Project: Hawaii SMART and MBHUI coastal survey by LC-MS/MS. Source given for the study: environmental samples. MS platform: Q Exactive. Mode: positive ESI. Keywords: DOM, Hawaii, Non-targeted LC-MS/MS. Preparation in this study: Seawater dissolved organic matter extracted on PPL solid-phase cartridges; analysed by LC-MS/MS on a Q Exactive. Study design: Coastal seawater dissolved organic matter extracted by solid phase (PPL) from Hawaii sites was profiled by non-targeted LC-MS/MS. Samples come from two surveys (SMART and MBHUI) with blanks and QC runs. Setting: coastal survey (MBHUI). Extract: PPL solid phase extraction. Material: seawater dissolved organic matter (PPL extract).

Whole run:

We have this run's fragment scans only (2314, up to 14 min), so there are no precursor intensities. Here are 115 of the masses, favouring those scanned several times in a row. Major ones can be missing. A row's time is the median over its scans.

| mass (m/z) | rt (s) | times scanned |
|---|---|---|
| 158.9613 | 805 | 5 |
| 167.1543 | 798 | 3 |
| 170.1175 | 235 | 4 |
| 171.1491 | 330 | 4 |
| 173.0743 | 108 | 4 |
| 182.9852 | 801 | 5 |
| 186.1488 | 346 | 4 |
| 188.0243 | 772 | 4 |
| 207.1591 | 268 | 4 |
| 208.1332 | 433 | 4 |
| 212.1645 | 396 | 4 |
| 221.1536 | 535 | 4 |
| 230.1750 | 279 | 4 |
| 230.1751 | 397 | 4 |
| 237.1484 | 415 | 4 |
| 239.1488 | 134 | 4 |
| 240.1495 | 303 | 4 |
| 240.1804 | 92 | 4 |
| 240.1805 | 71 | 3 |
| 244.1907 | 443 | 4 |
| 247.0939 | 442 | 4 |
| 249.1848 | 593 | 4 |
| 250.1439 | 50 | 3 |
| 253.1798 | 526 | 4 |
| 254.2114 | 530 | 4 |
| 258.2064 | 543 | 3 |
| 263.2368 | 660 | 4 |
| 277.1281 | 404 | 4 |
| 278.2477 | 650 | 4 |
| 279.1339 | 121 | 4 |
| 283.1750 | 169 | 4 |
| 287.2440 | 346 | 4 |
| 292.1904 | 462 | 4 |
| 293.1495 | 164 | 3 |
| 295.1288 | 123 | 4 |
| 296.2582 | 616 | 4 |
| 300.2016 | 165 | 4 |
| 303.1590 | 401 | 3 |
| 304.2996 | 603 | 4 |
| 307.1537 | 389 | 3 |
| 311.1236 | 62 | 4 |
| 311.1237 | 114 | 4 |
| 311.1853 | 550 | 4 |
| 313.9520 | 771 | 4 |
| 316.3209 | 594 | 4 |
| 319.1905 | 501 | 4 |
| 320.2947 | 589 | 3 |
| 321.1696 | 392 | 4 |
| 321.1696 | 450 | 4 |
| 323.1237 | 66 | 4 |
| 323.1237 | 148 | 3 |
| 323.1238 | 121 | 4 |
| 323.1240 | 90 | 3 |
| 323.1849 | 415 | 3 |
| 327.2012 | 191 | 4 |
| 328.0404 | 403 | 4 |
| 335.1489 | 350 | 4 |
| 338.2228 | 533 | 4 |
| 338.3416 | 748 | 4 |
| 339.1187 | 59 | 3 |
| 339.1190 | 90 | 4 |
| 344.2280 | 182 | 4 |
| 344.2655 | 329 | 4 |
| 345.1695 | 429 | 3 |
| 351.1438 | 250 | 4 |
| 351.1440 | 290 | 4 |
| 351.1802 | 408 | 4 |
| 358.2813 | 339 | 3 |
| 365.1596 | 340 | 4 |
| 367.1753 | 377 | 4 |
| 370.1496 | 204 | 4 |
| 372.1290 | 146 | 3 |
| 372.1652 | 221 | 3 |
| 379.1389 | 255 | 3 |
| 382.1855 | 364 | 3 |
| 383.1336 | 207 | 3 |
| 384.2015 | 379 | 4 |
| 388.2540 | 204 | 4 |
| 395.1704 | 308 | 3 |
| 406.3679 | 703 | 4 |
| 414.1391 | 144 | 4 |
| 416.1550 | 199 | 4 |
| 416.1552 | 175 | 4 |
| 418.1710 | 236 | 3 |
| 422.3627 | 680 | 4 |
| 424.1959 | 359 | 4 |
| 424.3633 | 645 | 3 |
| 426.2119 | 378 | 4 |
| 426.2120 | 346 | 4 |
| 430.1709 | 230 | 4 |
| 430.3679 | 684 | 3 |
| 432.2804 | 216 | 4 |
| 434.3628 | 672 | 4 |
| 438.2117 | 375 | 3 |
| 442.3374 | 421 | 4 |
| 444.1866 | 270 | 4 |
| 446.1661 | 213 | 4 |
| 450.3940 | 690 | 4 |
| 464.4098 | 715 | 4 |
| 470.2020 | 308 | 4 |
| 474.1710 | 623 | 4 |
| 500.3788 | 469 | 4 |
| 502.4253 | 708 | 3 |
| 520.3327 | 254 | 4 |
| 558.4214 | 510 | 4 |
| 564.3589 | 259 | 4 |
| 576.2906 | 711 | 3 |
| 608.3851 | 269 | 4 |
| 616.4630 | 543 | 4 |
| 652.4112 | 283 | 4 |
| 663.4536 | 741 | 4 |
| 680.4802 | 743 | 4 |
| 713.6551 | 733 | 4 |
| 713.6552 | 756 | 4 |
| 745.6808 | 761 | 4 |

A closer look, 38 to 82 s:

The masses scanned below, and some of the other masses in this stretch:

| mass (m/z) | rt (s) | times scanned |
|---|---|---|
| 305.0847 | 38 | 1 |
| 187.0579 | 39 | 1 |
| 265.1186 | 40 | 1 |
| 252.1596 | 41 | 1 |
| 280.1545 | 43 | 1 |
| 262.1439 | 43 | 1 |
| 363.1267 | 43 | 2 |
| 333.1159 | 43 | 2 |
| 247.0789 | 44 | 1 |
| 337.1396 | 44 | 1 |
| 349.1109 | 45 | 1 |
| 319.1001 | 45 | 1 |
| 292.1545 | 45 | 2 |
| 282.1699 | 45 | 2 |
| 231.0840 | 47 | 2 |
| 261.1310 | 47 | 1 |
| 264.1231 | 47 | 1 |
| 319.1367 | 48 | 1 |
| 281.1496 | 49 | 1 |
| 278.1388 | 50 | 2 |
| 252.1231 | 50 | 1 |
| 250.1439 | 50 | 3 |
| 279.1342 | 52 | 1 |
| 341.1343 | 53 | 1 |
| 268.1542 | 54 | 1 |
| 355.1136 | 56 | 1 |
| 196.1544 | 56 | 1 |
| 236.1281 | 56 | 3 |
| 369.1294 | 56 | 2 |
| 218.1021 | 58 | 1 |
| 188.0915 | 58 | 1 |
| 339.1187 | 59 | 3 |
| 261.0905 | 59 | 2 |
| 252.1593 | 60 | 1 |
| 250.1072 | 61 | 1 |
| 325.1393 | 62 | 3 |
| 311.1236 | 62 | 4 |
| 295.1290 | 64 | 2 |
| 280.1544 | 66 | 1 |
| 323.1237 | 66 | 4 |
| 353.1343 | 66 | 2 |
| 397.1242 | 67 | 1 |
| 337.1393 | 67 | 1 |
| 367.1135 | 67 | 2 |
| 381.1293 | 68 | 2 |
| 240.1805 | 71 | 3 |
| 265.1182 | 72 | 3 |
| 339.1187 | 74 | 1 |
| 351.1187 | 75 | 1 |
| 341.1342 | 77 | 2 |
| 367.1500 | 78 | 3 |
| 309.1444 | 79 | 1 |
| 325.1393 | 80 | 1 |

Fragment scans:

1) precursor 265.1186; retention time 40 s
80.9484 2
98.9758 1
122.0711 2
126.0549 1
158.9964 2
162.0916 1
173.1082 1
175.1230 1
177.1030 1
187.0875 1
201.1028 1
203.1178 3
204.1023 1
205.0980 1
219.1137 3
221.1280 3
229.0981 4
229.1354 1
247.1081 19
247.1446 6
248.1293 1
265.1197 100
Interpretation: Best ion formula, uncertain: C13H17N2O4+. (p = 0.75).
Annotated peaks: 265.1197 precursor; 247.1081 C13H15N2O3+ (loss of H2O); 229.0981 C13H13N2O2+ (loss of 2 H2O); 219.1137 C12H15N2O2+ (loss of CH2O2); 205.0980 C11H13N2O2+ (loss of C2H4O2); 204.1023 C12H14NO2+ (loss of CH3NO2); 203.1178 C12H15N2O+ (loss of CH2O3); 201.1028 C12H13N2O+ (loss of CH2O2 + H2O); 187.0875 C11H11N2O+ (loss of C2H6O3); 177.1030 C10H13N2O+ (loss of C3H4O3); 175.1230 C11H15N2+ (loss of C2H2O4); 173.1082 C11H13N2+ (loss of C2H4O4); 162.0916 C10H12NO+; 126.0549 C6H8NO2+

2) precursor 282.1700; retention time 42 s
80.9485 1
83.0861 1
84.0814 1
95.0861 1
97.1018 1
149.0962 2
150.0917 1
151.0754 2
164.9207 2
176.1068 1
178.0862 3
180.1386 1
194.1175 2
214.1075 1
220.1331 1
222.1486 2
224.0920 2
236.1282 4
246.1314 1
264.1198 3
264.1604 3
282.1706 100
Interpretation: Composition C15H24NO4+; not identified further. (p = 1.00).
Annotated peaks: 282.1706 precursor; 264.1604 C15H22NO3+ (loss of H2O); 236.1282 C13H18NO3+ (loss of C2H6O); 224.0920 C11H14NO4+ (loss of C4H10); 220.1331 C13H18NO2+ (loss of C2H6O2); 214.1075 C10H16NO4+ (loss of C5H8); 194.1175 C11H16NO2+ (loss of C4H8O2); 180.1386 C11H18NO+; 178.0862 C10H12NO2+; 176.1068 C11H14NO+; 151.0754 C9H11O2+; 150.0917 C9H12NO+; 149.0962 C10H13O+; 97.1018 C7H13+; 95.0861 C7H11+; 84.0814 C5H10N+; 83.0861 C6H11+

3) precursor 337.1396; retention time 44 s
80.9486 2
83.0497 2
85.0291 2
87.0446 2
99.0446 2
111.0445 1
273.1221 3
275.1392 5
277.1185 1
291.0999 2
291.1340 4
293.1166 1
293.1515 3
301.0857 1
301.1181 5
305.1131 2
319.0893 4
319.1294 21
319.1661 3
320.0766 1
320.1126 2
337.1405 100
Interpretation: Ion C16H21N2O6+, likely [M+H]+ of C16H20N2O6; structure open. (p = 0.75).
Annotated peaks: 337.1405 precursor; 319.1294 C16H19N2O5+ (loss of H2O); 293.1515 C15H21N2O4+ (loss of CO2); 291.1340 C15H19N2O4+ (loss of CH2O2); 277.1185 C14H17N2O4+ (loss of C2H4O2); 275.1392 C15H19N2O3+ (loss of CH2O3); 273.1221 C12H19NO6+•; 111.0445 C6H7O2+; 99.0446 C5H7O2+; 87.0446 C4H7O2+; 85.0291 C4H5O2+; 83.0497 C5H7O+

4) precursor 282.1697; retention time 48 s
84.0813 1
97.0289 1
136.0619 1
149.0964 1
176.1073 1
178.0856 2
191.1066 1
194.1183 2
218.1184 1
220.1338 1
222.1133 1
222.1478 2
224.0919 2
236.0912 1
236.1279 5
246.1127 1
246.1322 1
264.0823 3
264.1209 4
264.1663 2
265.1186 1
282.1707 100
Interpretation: Ion C15H24NO4+, likely [M+H]+ of C15H23NO4; structure open. (p = 0.87).
Annotated peaks: 282.1707 precursor; 224.0919 C11H14NO4+ (loss of C4H10); 222.1133 C12H16NO3+ (loss of C3H8O); 220.1338 C13H18NO2+ (loss of C2H6O2); 218.1184 C13H16NO2+; 194.1183 C11H16NO2+ (loss of C4H8O2); 191.1066 C12H15O2+ (loss of C3H9NO2); 176.1073 C11H14NO+; 149.0964 C10H13O+; 136.0619 C4H10NO4+; 97.0289 C5H5O2+; 84.0813 C5H10N+

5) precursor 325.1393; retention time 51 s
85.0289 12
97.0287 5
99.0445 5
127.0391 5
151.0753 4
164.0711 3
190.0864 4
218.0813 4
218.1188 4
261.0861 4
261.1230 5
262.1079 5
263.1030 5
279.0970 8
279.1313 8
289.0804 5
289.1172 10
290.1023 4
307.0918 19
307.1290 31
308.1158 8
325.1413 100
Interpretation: Composition C15H21N2O6+; not identified further. (p = 0.99).
Annotated peaks: 325.1413 precursor; 307.1290 C15H19N2O5+ (loss of H2O); 290.1023 C15H16NO5+ (loss of H2O + NH3); 263.1030 C13H15N2O4+ (loss of C2H6O2); 262.1079 C14H16NO4+ (loss of CH5NO2); 218.1188 C13H16NO2+; 218.0813 C12H12NO3+; 190.0864 C11H12NO2+; 164.0711 C9H10NO2+; 151.0753 C9H11O2+; 127.0391 C6H7O3+; 99.0445 C5H7O2+; 97.0287 C5H5O2+; 85.0289 C4H5O2+

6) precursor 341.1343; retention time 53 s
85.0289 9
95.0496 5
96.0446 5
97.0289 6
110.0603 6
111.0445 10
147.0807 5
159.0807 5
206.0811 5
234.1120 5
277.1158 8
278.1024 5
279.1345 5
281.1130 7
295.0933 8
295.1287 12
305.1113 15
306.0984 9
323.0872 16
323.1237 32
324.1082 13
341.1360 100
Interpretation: Composition C15H21N2O7+; not identified further. (p = 0.99). Class: Carboxylic acids and derivatives.
Annotated peaks: 341.1360 precursor; 324.1082 C15H18NO7+ (loss of NH3); 306.0984 C15H16NO6+ (loss of H2O + NH3); 295.0933 C13H15N2O6+ (loss of C2H6O); 279.1345 C14H19N2O4+ (loss of CH2O3); 278.1024 C14H16NO5+ (loss of CH5NO2); 206.0811 C11H12NO3+; 159.0807 C11H11O+; 147.0807 C10H11O+; 111.0445 C6H7O2+; 110.0603 C6H8NO+; 97.0289 C5H5O2+; 96.0446 C5H6NO+; 95.0496 C6H7O+; 85.0289 C4H5O2+

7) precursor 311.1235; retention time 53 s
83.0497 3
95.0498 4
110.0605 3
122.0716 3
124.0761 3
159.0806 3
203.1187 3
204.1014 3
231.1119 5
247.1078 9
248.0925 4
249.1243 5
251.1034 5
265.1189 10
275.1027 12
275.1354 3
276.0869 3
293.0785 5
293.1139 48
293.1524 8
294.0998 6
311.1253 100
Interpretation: Ion C14H19N2O6+, likely [M+H]+ of C14H18N2O6; structure open. (p = 0.86).
Annotated peaks: 311.1253 precursor; 293.1139 C14H17N2O5+ (loss of H2O); 276.0869 C14H14NO5+ (loss of H2O + NH3); 275.1027 C14H15N2O4+ (loss of 2 H2O); 265.1189 C13H17N2O4+ (loss of CH2O2); 251.1034 C12H15N2O4+ (loss of C2H4O2); 249.1243 C13H17N2O3+ (loss of CH2O3); 248.0925 C13H14NO4+ (loss of CH5NO2); 247.1078 C13H15N2O3+ (loss of CH2O2 + H2O); 203.1187 C12H15N2O+; 159.0806 C11H11O+; 124.0761 C7H10NO+; 110.0605 C6H8NO+; 95.0498 C6H7O+; 83.0497 C5H7O+

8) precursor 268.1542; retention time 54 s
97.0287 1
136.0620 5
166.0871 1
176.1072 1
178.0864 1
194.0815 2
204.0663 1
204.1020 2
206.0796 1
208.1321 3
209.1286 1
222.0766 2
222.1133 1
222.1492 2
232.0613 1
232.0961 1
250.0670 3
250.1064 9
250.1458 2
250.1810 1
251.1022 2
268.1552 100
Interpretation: Composition C14H22NO4+; not identified further.

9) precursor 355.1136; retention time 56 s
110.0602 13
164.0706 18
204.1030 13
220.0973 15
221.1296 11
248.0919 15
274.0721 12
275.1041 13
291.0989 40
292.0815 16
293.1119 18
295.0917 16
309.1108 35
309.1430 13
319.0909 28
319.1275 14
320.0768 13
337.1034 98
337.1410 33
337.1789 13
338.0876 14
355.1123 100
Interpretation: Precursor loses NH3 to 338.0876, H2O to 337.1034, H2O + NH3 to 320.0768, CH2O2 + H2O to 291.0989. By mass alone: 110.0602 C6H8NO+.

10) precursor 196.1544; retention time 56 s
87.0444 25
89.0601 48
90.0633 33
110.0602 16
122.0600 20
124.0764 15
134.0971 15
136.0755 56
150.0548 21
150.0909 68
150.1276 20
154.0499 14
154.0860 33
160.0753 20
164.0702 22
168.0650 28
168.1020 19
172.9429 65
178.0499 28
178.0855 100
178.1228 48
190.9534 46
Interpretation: Best ion formula, uncertain: C8H22NO4+. This spectrum alone may not be enough to confirm it.

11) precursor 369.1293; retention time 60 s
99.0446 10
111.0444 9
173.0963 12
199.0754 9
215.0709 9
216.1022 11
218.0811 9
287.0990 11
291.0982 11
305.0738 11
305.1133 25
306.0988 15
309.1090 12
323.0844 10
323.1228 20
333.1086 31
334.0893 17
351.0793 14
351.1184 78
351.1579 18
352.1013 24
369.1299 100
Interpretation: Best ion formula, uncertain: C16H21N2O8+. This ion alone may not settle the call.

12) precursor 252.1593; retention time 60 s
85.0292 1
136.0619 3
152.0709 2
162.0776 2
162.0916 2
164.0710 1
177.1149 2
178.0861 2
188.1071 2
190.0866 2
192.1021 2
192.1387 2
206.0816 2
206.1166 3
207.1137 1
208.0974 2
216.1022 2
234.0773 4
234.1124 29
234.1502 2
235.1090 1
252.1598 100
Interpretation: Best ion formula, uncertain: C14H22NO3+.

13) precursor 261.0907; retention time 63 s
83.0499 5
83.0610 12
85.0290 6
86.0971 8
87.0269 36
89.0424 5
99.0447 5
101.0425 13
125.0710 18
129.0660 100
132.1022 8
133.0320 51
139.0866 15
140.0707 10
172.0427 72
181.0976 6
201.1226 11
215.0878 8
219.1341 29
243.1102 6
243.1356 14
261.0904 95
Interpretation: Best ion formula, uncertain: C10H17N2O4S+. This spectrum alone may not be enough to confirm it. (p = 0.55).
Annotated peaks: 261.0904 precursor; 181.0976 C9H13N2O2+ (loss of CH4O2S); 172.0427 C7H10NO2S+ (loss of C3H7NO2); 140.0707 C7H10NO2+; 139.0866 C7H11N2O+; 133.0320 C5H9O2S+; 132.1022 C6H14NO2+; 129.0660 C5H9N2O2+; 125.0710 C6H9N2O+; 101.0425 C5H9S+; 99.0447 C5H7O2+; 89.0424 C4H9S+; 87.0269 C4H7S+; 86.0971 C5H12N+; 85.0290 C4H5O2+; 83.0610 C4H7N2+; 83.0499 C5H7O+

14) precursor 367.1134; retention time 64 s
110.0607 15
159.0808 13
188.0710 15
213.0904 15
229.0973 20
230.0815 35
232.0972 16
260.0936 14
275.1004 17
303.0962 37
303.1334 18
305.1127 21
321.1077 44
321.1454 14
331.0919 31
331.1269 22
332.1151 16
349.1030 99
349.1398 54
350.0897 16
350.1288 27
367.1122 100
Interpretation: Composition C16H19N2O8+; not identified further.

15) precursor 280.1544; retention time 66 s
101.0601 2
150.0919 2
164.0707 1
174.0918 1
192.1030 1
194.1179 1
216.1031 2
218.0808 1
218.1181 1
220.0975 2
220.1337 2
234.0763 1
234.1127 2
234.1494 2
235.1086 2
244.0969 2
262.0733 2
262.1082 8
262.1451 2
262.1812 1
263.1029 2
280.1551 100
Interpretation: Composition C15H22NO4+; not identified further. (p = 0.92).
Annotated peaks: 280.1551 precursor; 262.1451 C15H20NO3+ (loss of H2O); 234.1494 C14H20NO2+ (loss of CH2O2); 234.1127 C13H16NO3+ (loss of C2H6O); 220.1337 C13H18NO2+ (loss of C2H4O2); 220.0975 C12H14NO3+ (loss of C3H8O); 218.1181 C13H16NO2+ (loss of C2H6O2); 216.1031 C13H14NO2+; 194.1179 C11H16NO2+ (loss of C4H6O2); 192.1030 C11H14NO2+ (loss of C4H8O2); 174.0918 C11H12NO+; 164.0707 C9H10NO2+; 150.0919 C9H12NO+; 101.0601 C5H9O2+

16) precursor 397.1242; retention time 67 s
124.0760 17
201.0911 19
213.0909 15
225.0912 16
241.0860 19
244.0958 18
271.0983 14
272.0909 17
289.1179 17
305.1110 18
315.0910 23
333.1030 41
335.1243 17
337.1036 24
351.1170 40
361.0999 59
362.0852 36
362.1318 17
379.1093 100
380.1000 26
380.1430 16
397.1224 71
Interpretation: Best ion formula, uncertain: C17H21N2O9+.

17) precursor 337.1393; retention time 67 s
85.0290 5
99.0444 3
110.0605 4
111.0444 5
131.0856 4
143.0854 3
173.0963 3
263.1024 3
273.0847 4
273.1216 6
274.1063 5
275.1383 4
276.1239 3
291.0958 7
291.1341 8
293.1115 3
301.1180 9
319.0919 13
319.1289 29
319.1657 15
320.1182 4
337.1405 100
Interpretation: Best ion formula, uncertain: C16H21N2O6+. This scan alone may not settle the call. (p = 0.72).
Annotated peaks: 337.1405 precursor; 319.1289 C16H19N2O5+ (loss of H2O); 291.1341 C15H19N2O4+ (loss of CH2O2); 276.1239 C15H18NO4+ (loss of CH3NO2); 273.1216 C12H19NO6+•; 173.0963 C12H13O+; 143.0854 C11H11+; 131.0856 C10H11+; 111.0444 C6H7O2+; 110.0605 C6H8NO+; 99.0444 C5H7O2+; 85.0290 C4H5O2+

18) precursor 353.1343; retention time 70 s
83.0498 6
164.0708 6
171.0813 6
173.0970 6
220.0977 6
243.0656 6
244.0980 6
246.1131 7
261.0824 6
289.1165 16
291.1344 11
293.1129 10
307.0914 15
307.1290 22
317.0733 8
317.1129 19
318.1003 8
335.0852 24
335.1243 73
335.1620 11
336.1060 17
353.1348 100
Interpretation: Best ion formula, uncertain: C16H21N2O7+. (p = 0.75).
Annotated peaks: 353.1348 precursor; 335.1243 C16H19N2O6+ (loss of H2O); 307.1290 C15H19N2O5+ (loss of CH2O2); 291.1344 C15H19N2O4+ (loss of CH2O3); 289.1165 C12H19NO7+•; 246.1131 C14H16NO3+; 244.0980 C14H14NO3+; 243.0656 C14H11O4+; 220.0977 C12H14NO3+; 173.0970 C12H13O+; 171.0813 C12H11O+; 164.0708 C9H10NO2+; 83.0498 C5H7O+

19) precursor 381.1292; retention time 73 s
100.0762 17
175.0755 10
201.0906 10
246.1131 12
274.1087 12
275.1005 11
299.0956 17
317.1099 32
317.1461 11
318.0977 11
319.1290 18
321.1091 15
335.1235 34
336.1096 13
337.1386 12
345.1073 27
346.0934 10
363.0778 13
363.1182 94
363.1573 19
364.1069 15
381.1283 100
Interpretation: Best ion formula, uncertain: C17H21N2O8+. This scan alone may not settle the call.

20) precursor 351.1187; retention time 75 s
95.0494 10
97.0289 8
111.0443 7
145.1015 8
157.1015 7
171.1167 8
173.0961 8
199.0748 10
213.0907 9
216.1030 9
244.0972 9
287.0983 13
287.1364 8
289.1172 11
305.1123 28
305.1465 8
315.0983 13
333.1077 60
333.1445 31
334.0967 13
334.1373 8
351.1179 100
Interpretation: Best ion formula, uncertain: C16H19N2O7+. This scan alone may not settle the call.

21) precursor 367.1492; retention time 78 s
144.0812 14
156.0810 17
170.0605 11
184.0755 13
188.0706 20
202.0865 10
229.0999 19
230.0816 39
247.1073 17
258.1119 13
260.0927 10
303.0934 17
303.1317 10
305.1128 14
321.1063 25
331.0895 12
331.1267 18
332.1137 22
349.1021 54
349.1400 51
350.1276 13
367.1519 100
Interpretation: Ion C17H23N2O7+, likely [M+H]+ of C17H22N2O7; structure open. (p = 0.93).
Annotated peaks: 367.1519 precursor; 349.1400 C17H21N2O6+ (loss of H2O); 332.1137 C17H18NO6+ (loss of H2O + NH3); 303.1317 C13H21NO7+•; 260.0927 C14H14NO4+; 230.0816 C13H12NO3+; 202.0865 C12H12NO2+; 188.0706 C11H10NO2+; 184.0755 C12H10NO+; 170.0605 C11H8NO+; 156.0810 C11H10N+; 144.0812 C10H10N+

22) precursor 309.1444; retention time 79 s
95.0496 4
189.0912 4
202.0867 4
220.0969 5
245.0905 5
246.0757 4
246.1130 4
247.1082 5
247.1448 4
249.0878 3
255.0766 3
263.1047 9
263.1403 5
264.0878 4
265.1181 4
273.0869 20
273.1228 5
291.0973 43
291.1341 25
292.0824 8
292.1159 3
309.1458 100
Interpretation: Composition C15H21N2O5+; not identified further. This scan alone may not settle the call.

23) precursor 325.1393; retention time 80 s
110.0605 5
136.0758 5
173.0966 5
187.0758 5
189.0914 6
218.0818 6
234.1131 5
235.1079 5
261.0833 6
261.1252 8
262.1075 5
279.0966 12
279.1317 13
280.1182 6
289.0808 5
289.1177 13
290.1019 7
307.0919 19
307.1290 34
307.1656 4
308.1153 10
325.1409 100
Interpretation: Ion C15H21N2O6+, likely [M+H]+ of C15H20N2O6; structure open. (p = 0.73).
Annotated peaks: 325.1409 precursor; 307.1290 C15H19N2O5+ (loss of H2O); 280.1182 C14H18NO5+ (loss of CH3NO); 262.1075 C14H16NO4+ (loss of CH5NO2); 261.1252 C14H17N2O3+ (loss of CH2O2 + H2O); 235.1079 C12H15N2O3+ (loss of C3H6O3); 234.1131 C13H16NO3+ (loss of C2H5NO3); 218.0818 C12H12NO3+; 189.0914 C12H13O2+; 187.0758 C12H11O2+; 173.0966 C12H13O+; 136.0758 C8H10NO+; 110.0605 C6H8NO+

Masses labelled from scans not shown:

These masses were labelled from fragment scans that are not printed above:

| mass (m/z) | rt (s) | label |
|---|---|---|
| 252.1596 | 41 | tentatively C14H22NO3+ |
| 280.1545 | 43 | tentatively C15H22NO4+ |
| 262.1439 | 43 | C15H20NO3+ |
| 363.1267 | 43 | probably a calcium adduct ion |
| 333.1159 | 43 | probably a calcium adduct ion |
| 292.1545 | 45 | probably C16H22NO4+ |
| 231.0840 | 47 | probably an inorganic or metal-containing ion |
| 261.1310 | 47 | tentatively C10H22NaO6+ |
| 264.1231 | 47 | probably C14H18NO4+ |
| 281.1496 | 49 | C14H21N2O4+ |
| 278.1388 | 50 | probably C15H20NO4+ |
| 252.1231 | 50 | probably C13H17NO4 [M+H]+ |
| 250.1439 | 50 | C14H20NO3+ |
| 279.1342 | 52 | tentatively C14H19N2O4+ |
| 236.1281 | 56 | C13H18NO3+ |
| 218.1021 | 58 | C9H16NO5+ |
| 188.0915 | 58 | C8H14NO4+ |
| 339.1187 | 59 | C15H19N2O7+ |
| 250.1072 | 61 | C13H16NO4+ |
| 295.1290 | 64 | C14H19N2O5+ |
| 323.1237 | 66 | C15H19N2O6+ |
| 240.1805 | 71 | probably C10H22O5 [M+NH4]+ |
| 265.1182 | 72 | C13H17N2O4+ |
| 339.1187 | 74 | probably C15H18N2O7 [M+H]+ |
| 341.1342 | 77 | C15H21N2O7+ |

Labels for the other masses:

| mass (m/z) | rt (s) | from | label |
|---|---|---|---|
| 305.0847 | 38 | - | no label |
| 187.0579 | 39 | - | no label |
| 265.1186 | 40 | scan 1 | tentatively C13H17N2O4+ |
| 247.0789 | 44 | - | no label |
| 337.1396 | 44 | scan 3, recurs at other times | probably C16H20N2O6 [M+H]+ (perhaps background, or a peak's tail) |
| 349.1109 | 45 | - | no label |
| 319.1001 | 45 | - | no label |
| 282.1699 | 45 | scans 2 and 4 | probably C15H23NO4 [M+H]+ |
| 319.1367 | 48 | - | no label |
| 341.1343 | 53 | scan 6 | C15H21N2O7+ |
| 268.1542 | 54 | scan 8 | probably C14H22NO4+ |
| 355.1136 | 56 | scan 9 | no label |
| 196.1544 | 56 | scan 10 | tentatively C8H22NO4+ |
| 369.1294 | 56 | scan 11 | tentatively C16H21N2O8+ |
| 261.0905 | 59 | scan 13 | tentatively C10H17N2O4S+ |
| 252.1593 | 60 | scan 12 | tentatively C14H22NO3+ |
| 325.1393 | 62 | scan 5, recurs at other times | C15H21N2O6+ (perhaps background, or a peak's tail) |
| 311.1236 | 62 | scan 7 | probably C14H18N2O6 [M+H]+ |
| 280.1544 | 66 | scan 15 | C15H22NO4+ |
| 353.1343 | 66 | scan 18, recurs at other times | tentatively C16H21N2O7+ (perhaps background, or a peak's tail) |
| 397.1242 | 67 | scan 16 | tentatively C17H21N2O9+ |
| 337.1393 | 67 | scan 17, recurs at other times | tentatively C16H21N2O6+ (perhaps background, or a peak's tail) |
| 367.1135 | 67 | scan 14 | probably C16H19N2O8+ |
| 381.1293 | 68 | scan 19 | tentatively C17H21N2O8+ |
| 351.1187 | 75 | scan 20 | tentatively C16H19N2O7+ |
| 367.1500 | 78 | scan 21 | probably C17H22N2O7 [M+H]+ |
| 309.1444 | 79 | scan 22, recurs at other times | probably C15H21N2O5+ (perhaps background, or a peak's tail) |
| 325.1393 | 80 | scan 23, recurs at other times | probably C15H20N2O6 [M+H]+ (perhaps background, or a peak's tail) |